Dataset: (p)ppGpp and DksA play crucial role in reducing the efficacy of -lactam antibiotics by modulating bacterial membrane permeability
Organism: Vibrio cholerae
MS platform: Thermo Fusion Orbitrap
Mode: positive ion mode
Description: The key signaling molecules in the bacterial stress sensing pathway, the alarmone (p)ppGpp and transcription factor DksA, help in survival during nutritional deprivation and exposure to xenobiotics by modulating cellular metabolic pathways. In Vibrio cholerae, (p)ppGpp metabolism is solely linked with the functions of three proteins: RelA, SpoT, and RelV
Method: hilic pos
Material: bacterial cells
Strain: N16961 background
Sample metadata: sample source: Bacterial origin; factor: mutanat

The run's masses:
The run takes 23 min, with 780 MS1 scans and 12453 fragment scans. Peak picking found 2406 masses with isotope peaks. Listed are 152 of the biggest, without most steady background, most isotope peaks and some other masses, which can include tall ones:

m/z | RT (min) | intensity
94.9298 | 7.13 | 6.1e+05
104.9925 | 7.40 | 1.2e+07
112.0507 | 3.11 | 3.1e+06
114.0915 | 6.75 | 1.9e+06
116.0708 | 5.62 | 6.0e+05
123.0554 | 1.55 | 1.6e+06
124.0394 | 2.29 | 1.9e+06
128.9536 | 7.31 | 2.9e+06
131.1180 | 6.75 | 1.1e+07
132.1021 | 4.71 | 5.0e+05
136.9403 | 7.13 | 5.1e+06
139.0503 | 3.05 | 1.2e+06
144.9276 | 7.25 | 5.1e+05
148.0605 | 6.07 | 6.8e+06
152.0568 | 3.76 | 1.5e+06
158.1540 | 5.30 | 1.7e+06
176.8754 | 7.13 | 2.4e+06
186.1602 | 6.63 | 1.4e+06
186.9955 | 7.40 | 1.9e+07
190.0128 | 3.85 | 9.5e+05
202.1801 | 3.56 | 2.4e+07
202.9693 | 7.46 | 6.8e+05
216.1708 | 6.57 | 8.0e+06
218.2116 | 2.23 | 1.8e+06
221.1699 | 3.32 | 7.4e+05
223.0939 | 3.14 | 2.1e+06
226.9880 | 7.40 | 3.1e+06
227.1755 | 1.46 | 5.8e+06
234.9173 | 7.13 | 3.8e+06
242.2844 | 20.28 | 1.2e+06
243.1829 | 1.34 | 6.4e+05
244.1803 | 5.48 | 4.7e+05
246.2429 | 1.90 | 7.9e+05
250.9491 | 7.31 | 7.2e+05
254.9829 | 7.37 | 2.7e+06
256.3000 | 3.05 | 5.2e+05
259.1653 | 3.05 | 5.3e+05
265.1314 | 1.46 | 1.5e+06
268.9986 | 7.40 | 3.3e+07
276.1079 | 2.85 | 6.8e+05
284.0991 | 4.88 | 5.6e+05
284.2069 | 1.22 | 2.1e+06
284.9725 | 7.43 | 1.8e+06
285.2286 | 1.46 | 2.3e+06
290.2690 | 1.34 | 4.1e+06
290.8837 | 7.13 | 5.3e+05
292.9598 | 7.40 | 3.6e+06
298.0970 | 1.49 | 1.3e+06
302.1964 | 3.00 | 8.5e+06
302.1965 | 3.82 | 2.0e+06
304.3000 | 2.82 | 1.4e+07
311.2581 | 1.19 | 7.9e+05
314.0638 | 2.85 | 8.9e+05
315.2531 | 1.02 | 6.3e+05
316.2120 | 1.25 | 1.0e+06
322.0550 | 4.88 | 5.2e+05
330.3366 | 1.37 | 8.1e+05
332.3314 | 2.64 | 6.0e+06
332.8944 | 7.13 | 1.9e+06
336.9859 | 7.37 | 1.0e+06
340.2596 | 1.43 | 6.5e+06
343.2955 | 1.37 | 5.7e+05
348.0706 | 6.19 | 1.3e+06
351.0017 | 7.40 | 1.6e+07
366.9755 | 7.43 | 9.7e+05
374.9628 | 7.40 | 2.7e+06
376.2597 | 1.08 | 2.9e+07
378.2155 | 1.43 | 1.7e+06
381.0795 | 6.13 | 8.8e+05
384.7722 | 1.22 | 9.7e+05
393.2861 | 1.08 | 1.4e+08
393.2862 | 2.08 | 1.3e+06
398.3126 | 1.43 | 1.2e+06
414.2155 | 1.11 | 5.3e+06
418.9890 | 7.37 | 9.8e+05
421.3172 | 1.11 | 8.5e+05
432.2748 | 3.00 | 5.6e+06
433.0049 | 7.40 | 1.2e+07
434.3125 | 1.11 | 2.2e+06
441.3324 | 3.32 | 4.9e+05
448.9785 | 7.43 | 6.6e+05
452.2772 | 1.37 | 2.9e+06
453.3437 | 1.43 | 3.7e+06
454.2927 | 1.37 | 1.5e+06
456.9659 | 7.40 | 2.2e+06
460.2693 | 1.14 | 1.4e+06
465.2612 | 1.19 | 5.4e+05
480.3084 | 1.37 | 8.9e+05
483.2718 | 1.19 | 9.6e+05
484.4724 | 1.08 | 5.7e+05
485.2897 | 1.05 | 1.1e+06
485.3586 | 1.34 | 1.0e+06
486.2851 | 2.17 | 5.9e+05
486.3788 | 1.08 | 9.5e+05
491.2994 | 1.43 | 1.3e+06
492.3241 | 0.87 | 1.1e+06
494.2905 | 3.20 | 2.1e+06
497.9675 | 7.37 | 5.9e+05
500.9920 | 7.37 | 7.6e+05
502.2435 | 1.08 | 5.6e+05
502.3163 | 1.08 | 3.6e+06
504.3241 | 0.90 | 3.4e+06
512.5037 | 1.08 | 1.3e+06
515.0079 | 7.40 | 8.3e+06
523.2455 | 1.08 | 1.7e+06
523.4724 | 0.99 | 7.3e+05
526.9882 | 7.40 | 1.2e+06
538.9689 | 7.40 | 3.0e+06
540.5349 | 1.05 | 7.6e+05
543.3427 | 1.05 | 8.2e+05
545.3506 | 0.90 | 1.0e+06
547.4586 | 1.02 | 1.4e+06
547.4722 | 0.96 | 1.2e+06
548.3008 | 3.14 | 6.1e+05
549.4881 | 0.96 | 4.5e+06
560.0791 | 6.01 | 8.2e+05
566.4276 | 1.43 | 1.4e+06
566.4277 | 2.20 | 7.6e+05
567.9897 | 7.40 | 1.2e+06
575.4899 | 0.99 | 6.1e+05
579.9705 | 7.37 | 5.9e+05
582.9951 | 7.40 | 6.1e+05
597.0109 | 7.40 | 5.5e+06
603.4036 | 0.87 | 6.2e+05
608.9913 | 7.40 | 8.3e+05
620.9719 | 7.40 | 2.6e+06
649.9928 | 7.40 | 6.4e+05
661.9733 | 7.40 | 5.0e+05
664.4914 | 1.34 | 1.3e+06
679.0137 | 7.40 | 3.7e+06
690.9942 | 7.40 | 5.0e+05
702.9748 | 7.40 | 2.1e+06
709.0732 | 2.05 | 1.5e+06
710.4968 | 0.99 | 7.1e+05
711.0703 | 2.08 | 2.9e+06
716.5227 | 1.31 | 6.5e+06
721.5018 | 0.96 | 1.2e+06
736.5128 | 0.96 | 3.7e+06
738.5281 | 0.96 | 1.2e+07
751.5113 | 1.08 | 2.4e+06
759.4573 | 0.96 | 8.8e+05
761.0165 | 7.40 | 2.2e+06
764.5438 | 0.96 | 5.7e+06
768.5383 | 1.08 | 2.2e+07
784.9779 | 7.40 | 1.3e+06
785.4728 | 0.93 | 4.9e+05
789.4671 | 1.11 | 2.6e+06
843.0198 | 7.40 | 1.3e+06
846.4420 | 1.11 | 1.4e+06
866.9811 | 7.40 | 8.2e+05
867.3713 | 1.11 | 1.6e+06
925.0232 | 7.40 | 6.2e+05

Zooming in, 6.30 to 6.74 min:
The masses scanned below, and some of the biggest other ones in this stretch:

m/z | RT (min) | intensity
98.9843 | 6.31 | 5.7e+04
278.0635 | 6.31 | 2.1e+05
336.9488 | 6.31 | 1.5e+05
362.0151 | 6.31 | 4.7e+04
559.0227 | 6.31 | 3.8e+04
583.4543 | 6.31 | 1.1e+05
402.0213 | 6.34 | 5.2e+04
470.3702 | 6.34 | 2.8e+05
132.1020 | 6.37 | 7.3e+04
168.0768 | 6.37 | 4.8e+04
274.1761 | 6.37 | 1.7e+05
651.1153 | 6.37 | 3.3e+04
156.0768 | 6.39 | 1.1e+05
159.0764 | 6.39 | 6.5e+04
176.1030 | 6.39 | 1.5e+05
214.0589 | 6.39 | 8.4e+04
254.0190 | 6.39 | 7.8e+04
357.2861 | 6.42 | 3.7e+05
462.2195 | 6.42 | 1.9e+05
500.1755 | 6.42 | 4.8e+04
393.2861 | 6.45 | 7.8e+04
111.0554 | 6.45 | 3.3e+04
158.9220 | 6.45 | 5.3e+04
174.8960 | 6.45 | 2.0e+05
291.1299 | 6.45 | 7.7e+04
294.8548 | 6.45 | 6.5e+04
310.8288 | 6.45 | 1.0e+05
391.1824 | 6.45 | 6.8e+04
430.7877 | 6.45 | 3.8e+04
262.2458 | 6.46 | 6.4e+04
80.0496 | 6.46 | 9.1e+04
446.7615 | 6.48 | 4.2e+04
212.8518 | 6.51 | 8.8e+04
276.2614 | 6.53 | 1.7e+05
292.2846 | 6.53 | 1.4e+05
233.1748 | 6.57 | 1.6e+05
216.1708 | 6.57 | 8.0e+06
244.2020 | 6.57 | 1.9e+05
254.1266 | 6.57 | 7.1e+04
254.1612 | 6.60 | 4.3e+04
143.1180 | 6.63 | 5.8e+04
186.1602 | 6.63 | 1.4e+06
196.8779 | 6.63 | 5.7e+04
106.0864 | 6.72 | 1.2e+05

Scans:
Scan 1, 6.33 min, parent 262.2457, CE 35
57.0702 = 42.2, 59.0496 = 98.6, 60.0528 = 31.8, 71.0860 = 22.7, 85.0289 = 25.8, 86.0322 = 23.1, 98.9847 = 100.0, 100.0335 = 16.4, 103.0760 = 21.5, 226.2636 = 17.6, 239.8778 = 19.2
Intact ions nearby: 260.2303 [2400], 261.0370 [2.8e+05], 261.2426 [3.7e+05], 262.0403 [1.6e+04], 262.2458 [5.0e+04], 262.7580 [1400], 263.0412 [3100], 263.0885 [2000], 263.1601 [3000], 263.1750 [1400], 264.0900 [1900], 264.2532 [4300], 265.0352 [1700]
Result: The ion is C15H33O3+. What was isolated is the M+1 isotope of that ion.

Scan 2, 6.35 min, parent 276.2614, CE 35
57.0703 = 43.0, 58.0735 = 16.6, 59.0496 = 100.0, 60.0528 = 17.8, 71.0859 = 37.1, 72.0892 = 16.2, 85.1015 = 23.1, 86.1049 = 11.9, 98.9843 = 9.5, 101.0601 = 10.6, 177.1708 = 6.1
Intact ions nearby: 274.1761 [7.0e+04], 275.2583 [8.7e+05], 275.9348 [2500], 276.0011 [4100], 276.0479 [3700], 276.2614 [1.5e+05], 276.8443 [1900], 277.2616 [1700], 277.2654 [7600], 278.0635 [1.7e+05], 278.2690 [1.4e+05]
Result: Ion C16H35O3+, likely [M+H]+ of C16H34O3; structure open. What was isolated is the M+1 isotope of that ion. (p = 0.90)

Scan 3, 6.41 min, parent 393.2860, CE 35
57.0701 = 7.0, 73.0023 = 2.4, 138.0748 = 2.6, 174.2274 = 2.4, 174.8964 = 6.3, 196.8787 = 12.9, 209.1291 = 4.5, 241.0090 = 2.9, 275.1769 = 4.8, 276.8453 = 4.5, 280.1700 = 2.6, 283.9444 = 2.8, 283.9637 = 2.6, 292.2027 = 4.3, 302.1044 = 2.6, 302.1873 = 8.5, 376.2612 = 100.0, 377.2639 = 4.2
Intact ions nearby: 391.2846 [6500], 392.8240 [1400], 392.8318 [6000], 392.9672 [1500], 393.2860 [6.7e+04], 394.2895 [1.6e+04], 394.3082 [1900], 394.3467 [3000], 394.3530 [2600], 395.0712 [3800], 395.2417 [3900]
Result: Tentatively CC(C)(C)C(=O)Nc1cc(NC(=O)C(C)(C)C)cc(NC(=O)C(C)(C)C)c1 (C21H33N3O3, [M+NH4]+). (p = 0.56). Class: Benzene and substituted derivatives. A better scan would help confirm this.
Assigned peaks: m/z 376.2612 C21H34N3O3+ loss of NH3; m/z 292.2027 C16H26N3O2+ loss of C5H11NO; m/z 275.1769 C16H23N2O2+ loss of C5H14N2O; m/z 209.1291 C11H17N2O2+ loss of C10H20N2O; m/z 57.0701 C4H9+
Chance of each structure for C21H33N3O3 [M+NH4]+: 56% CC(C)(C)C(=O)Nc1cc(NC(=O)C(C)(C)C)cc(NC(=O)C(C)(C)C)c1; 44% other

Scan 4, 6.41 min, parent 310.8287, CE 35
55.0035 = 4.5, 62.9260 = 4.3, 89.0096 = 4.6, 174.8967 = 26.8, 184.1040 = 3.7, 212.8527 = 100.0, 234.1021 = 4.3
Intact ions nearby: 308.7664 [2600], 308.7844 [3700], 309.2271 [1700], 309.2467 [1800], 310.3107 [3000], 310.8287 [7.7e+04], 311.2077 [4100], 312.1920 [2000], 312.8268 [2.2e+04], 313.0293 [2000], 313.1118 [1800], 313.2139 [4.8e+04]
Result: Likely inorganic or metal-containing ion. (p = 0.80)

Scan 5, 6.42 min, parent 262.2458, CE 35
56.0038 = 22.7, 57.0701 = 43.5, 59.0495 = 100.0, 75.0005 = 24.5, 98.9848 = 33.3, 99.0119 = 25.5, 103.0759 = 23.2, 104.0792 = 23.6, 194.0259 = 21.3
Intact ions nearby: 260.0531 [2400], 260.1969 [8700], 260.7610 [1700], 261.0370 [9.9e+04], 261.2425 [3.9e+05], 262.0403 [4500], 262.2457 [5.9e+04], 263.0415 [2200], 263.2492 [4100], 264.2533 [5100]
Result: Tentatively 1-[2-(2-methoxyethoxy)ethoxy]decane, CCCCCCCCCCOCCOCCOC or a related isomer (C15H32O3, [M+H]+). (p = 0.57) Class: Organooxygen compounds. What was isolated is the M+1 isotope of that ion.

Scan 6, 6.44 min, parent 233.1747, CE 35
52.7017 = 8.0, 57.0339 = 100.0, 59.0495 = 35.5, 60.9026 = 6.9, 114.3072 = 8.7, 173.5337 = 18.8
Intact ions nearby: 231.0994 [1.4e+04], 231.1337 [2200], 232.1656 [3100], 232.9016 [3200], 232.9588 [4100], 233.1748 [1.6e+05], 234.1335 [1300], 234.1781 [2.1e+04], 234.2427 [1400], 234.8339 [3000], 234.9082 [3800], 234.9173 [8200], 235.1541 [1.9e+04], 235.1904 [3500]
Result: The ion is C12H25O4+. (p = 0.96).
Assigned peaks: m/z 59.0495 C3H7O+ loss of C9H18O3; m/z 57.0339 C3H5O+ loss of C9H20O3
Chance of each structure: 4% Tetrapropylene glycol, CC(O)COC(C)COC(C)COC(C)CO as [M+H-H2O]+; 3% 3-[3-(3-prop-2-enoxypropoxy)propoxy]propan-1-ol, C=CCOCCCOCCCOCCCO as [M+H]+; 3% CC=COC(C)COCC(C)OCC(C)O as [M+H]+ (in silico); 90% other

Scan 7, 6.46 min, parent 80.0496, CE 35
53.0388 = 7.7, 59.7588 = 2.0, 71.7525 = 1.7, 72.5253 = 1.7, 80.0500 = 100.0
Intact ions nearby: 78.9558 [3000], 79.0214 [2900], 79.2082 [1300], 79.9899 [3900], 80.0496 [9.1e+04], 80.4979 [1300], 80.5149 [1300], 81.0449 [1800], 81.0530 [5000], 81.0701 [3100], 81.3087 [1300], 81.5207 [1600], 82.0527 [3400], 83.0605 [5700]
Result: The ion is C5H6N+. A better scan would help confirm this. (p = 0.96).
Assigned peaks: m/z 80.0500 precursor; m/z 53.0388 C4H5+ loss of HCN

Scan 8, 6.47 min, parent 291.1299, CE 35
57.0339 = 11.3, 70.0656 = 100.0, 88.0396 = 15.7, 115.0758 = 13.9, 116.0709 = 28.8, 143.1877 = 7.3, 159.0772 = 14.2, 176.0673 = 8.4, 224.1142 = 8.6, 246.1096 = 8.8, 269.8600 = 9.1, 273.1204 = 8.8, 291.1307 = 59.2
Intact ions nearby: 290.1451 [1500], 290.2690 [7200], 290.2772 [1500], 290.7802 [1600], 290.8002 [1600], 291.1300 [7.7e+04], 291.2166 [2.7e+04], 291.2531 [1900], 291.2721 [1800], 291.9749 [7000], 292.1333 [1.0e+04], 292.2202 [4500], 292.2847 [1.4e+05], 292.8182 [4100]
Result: Tentatively Argininosuccinic acid, N=C(NCCCC(N)C(=O)O)NC(CC(=O)O)C(=O)O or a related isomer (C10H18N4O6, [M+H]+). (p = 0.60).
Assigned peaks: m/z 291.1307 precursor; m/z 273.1204 C10H17N4O5+ loss of H2O; m/z 246.1096 C9H16N3O5+ loss of CH3NO; m/z 224.1142 C8H18NO6+ loss of C2HN3; m/z 176.0673 C5H10N3O4+ loss of C5H9NO2; m/z 159.0772 C6H11N2O3+ loss of C4H8N2O3; m/z 116.0709 C5H10NO2+ loss of C5H9N3O4; m/z 115.0758 C6H11O2+ loss of C4H8N4O4; m/z 88.0396 C3H6NO2+; m/z 70.0656 C4H8N+; m/z 57.0339 C3H5O+
Chance of each structure for C10H18N4O6 [M+H]+: 44% Argininosuccinic acid, N=C(NCCCC(N)C(=O)O)NC(CC(=O)O)C(=O)O; 56% other

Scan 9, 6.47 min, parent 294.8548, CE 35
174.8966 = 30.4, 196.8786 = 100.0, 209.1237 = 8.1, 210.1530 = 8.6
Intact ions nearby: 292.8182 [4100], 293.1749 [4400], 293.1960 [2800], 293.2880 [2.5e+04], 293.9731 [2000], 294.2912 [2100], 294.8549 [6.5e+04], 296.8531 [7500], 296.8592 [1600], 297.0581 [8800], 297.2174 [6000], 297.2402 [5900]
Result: Likely inorganic or metal-containing ion. A better scan would help confirm this. (p = 0.78)

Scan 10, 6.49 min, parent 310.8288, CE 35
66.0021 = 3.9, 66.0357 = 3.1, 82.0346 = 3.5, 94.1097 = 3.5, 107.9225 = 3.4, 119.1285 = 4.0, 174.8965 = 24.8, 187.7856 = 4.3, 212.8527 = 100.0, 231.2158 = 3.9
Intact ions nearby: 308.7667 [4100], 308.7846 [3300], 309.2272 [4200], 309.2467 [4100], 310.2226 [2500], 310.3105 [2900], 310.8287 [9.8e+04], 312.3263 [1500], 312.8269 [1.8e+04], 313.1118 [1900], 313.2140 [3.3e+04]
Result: Likely inorganic or metal-containing ion. (p = 0.65)

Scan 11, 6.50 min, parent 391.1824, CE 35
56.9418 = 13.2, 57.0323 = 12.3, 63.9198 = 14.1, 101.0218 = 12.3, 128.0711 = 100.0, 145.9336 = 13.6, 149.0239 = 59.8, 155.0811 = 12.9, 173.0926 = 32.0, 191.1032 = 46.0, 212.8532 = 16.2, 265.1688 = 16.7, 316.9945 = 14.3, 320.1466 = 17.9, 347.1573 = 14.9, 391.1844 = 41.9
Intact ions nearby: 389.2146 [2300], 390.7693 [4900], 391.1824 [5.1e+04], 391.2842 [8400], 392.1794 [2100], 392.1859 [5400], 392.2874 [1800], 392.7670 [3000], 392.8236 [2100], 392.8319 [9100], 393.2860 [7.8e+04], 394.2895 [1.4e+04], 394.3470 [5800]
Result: Ion C15H27N4O8+, likely [M+H]+ of C15H26N4O8; structure open. (p = 0.70).
Assigned peaks: m/z 391.1844 precursor; m/z 347.1573 C13H23N4O7+ loss of C2H4O; m/z 320.1466 C12H22N3O7+ loss of C3H5NO; m/z 191.1032 C7H15N2O4+; m/z 173.0926 C7H13N2O3+; m/z 149.0239 C8H5O3+; m/z 128.0711 C6H10NO2+
Chance of each structure for C15H26N4O8 [M+H]+: 43% alanyl-gamma-glutamyl-meso-diaminopimelic acid, CC(N)C(=O)NC(CCC(=O)NC(CCCC(N)C(=O)O)C(=O)O)C(=O)O; 6% CC(N)C(=O)NC(CCC(=O)O)C(=O)NC(CCCC(N)C(=O)O)C(=O)O; 51% other

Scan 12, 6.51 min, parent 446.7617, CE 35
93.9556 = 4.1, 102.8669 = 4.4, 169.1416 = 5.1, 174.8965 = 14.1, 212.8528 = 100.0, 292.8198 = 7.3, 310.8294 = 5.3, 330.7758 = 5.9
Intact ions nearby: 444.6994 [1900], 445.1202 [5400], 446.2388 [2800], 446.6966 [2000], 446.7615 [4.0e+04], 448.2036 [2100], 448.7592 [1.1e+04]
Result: Likely inorganic or metal-containing ion. (p = 0.80)

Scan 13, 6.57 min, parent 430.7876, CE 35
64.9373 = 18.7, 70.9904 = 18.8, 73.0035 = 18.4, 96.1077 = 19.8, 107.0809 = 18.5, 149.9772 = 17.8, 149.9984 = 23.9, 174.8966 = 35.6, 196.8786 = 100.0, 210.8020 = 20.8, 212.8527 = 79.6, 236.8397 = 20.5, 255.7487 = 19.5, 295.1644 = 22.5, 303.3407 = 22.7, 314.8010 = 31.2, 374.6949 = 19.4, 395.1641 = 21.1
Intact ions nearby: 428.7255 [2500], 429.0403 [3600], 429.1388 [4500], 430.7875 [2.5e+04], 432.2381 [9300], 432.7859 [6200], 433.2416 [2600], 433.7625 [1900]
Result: Likely inorganic or metal-containing ion. (p = 0.65)

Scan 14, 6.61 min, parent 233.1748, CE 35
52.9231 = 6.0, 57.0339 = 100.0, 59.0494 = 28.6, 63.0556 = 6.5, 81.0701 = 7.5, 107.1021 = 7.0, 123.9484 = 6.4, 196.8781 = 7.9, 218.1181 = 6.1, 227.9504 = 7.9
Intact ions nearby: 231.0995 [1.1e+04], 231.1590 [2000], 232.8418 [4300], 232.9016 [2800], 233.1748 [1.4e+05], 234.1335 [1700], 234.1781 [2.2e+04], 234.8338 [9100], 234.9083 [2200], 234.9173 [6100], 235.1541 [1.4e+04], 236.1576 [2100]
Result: The ion is C12H25O4+. A better scan would help confirm this. (p = 0.97).
Assigned peaks: m/z 81.0701 C6H9+; m/z 59.0494 C3H7O+ loss of C9H18O3; m/z 57.0339 C3H5O+ loss of C9H20O3

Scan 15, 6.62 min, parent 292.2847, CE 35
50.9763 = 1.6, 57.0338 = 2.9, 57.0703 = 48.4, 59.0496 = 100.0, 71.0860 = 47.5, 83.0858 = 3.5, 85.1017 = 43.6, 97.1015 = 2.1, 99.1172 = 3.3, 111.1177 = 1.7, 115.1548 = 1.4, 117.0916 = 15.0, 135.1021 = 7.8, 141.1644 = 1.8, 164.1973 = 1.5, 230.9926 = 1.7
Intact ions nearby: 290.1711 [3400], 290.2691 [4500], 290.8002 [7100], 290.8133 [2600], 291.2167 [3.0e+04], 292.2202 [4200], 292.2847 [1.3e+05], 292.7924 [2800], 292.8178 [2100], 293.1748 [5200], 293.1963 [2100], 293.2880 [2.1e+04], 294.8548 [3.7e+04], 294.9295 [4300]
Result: Ion C16H38NO3+, likely [M+NH4]+ of C16H34O3; structure open. (p = 0.95).
Assigned peaks: m/z 135.1021 C6H15O3+ loss of C10H23N; m/z 117.0916 C6H13O2+; m/z 85.1017 C6H13+; m/z 71.0860 C5H11+; m/z 59.0496 C3H7O+; m/z 57.0703 C4H9+

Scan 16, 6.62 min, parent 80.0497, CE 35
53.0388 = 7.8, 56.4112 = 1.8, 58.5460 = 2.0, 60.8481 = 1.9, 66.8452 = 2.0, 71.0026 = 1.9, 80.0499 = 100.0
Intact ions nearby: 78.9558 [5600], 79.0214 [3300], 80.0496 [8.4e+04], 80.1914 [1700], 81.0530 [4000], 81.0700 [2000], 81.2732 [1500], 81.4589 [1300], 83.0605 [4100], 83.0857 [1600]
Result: The ion is C5H6N+.

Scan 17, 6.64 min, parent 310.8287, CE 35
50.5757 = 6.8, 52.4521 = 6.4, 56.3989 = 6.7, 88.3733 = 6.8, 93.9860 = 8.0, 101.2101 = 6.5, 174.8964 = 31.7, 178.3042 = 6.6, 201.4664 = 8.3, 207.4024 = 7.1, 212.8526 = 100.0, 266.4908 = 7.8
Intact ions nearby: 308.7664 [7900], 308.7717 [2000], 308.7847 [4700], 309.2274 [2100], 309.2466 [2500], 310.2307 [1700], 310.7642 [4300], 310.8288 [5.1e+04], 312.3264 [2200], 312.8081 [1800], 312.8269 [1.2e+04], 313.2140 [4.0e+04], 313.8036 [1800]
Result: Likely inorganic or metal-containing ion. A better scan would help confirm this. (p = 0.78)

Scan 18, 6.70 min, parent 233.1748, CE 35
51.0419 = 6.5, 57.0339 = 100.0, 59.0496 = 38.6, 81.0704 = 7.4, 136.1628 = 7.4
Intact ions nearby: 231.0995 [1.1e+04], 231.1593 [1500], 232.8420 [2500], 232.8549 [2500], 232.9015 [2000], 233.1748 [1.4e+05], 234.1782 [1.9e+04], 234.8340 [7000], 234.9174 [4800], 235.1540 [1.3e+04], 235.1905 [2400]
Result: The ion is C12H25O4+. (p = 0.98).
Assigned peaks: m/z 81.0704 C6H9+; m/z 59.0496 C3H7O+ loss of C9H18O3; m/z 57.0339 C3H5O+ loss of C9H20O3
Chance of each structure: 5% C=CCOCC(C)OCC(C)OCC(C)O as [M+H]+; 5% Tetrapropylene glycol, CC(O)COC(C)COC(C)COC(C)CO as [M+H-H2O]+; 90% other

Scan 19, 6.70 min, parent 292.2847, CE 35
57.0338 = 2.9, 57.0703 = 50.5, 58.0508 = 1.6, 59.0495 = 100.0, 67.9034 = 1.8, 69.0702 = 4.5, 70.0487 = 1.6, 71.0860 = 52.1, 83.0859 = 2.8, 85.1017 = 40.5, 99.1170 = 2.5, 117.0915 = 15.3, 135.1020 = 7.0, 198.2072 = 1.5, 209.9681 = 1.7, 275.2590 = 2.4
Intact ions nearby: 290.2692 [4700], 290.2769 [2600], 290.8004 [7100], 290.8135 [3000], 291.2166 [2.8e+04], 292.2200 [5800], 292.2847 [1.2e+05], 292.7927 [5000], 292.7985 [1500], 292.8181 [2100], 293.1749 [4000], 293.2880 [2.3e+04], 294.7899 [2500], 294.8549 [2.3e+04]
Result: Ion C16H38NO3+, likely [M+NH4]+ of C16H34O3; structure open. (p = 0.95).
Assigned peaks: m/z 135.1020 C6H15O3+ loss of C10H23N; m/z 117.0915 C6H13O2+; m/z 85.1017 C6H13+; m/z 71.0860 C5H11+; m/z 69.0702 C5H9+; m/z 59.0495 C3H7O+; m/z 57.0703 C4H9+

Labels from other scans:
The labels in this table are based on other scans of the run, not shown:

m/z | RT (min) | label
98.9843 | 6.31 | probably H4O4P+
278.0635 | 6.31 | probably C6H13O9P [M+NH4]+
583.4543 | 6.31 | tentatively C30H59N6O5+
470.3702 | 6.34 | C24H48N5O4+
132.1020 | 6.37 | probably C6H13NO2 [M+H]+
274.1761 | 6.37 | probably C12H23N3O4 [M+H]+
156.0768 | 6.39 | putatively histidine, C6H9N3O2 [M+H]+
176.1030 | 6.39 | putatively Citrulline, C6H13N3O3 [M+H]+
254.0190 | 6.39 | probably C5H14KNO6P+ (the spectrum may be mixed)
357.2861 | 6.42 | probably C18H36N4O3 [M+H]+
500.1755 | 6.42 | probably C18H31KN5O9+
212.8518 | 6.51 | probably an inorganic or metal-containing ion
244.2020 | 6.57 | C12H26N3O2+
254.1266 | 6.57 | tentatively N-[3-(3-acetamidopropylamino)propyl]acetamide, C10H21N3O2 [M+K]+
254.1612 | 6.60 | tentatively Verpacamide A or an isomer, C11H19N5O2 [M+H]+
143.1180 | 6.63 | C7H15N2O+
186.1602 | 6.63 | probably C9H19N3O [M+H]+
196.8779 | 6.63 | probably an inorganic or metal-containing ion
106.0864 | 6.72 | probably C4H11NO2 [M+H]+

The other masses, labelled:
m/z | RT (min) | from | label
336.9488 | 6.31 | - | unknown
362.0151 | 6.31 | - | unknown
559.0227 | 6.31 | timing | probably [2M+K]+ of the molecule that gives 278.0635 (C6H13O9P)
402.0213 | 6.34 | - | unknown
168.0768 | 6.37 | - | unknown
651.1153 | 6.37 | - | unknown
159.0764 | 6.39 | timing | probably [M+H-NH3]+ of the molecule that gives 176.1030 (putatively Citrulline)
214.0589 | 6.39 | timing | probably [M+K]+ of the molecule that gives 176.1030 (putatively Citrulline)
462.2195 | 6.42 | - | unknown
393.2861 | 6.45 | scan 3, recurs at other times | tentatively CC(C)(C)C(=O)Nc1cc(NC(=O)C(C)(C)C)cc(NC(=O)C(C)(C)C)c1, C21H33N3O3 [M+NH4]+, usually a lab contaminant (perhaps background, or a peak's tail)
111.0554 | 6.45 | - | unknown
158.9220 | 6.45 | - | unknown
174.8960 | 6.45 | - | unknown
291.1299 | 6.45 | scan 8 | tentatively Argininosuccinic acid or an isomer, C10H18N4O6 [M+H]+
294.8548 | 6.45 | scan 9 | probably an inorganic or metal-containing ion
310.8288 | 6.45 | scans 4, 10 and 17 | probably an inorganic or metal-containing ion
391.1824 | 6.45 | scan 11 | probably C15H26N4O8 [M+H]+
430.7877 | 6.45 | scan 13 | probably an inorganic or metal-containing ion
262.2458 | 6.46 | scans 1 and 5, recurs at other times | perhaps an isotope peak of C15H33O3+ (perhaps background, or a peak's tail)
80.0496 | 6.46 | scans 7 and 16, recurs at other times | probably C5H6N+ (perhaps background, or a peak's tail)
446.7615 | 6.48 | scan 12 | probably an inorganic or metal-containing ion
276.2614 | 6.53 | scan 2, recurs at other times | perhaps an isotope peak of C16H35O3+ (perhaps background, or a peak's tail)
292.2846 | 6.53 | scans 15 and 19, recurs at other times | probably C16H34O3 [M+NH4]+ (perhaps background, or a peak's tail)
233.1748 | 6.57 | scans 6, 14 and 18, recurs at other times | C12H25O4+ (perhaps background, or a peak's tail)
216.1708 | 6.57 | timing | probably [M+H]+ of the molecule that gives 254.1266 (C10H21N3O2)

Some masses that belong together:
- At 6.31 min, 2 masses probably come from one molecule, C6H13O9P: 278.0635 [M+NH4]+ and 559.0227 [2M+K]+.
- At 6.39 min, 3 masses probably come from one molecule, putatively Citrulline (C6H13N3O3): 176.1030 [M+H]+, 214.0589 [M+K]+ and 159.0764 [M+H-NH3]+.
- At 6.57 min, 2 masses probably come from one molecule, tentatively N-[3-(3-acetamidopropylamino)propyl]acetamide (C10H21N3O2): 254.1266 [M+K]+ and 216.1708 [M+H]+.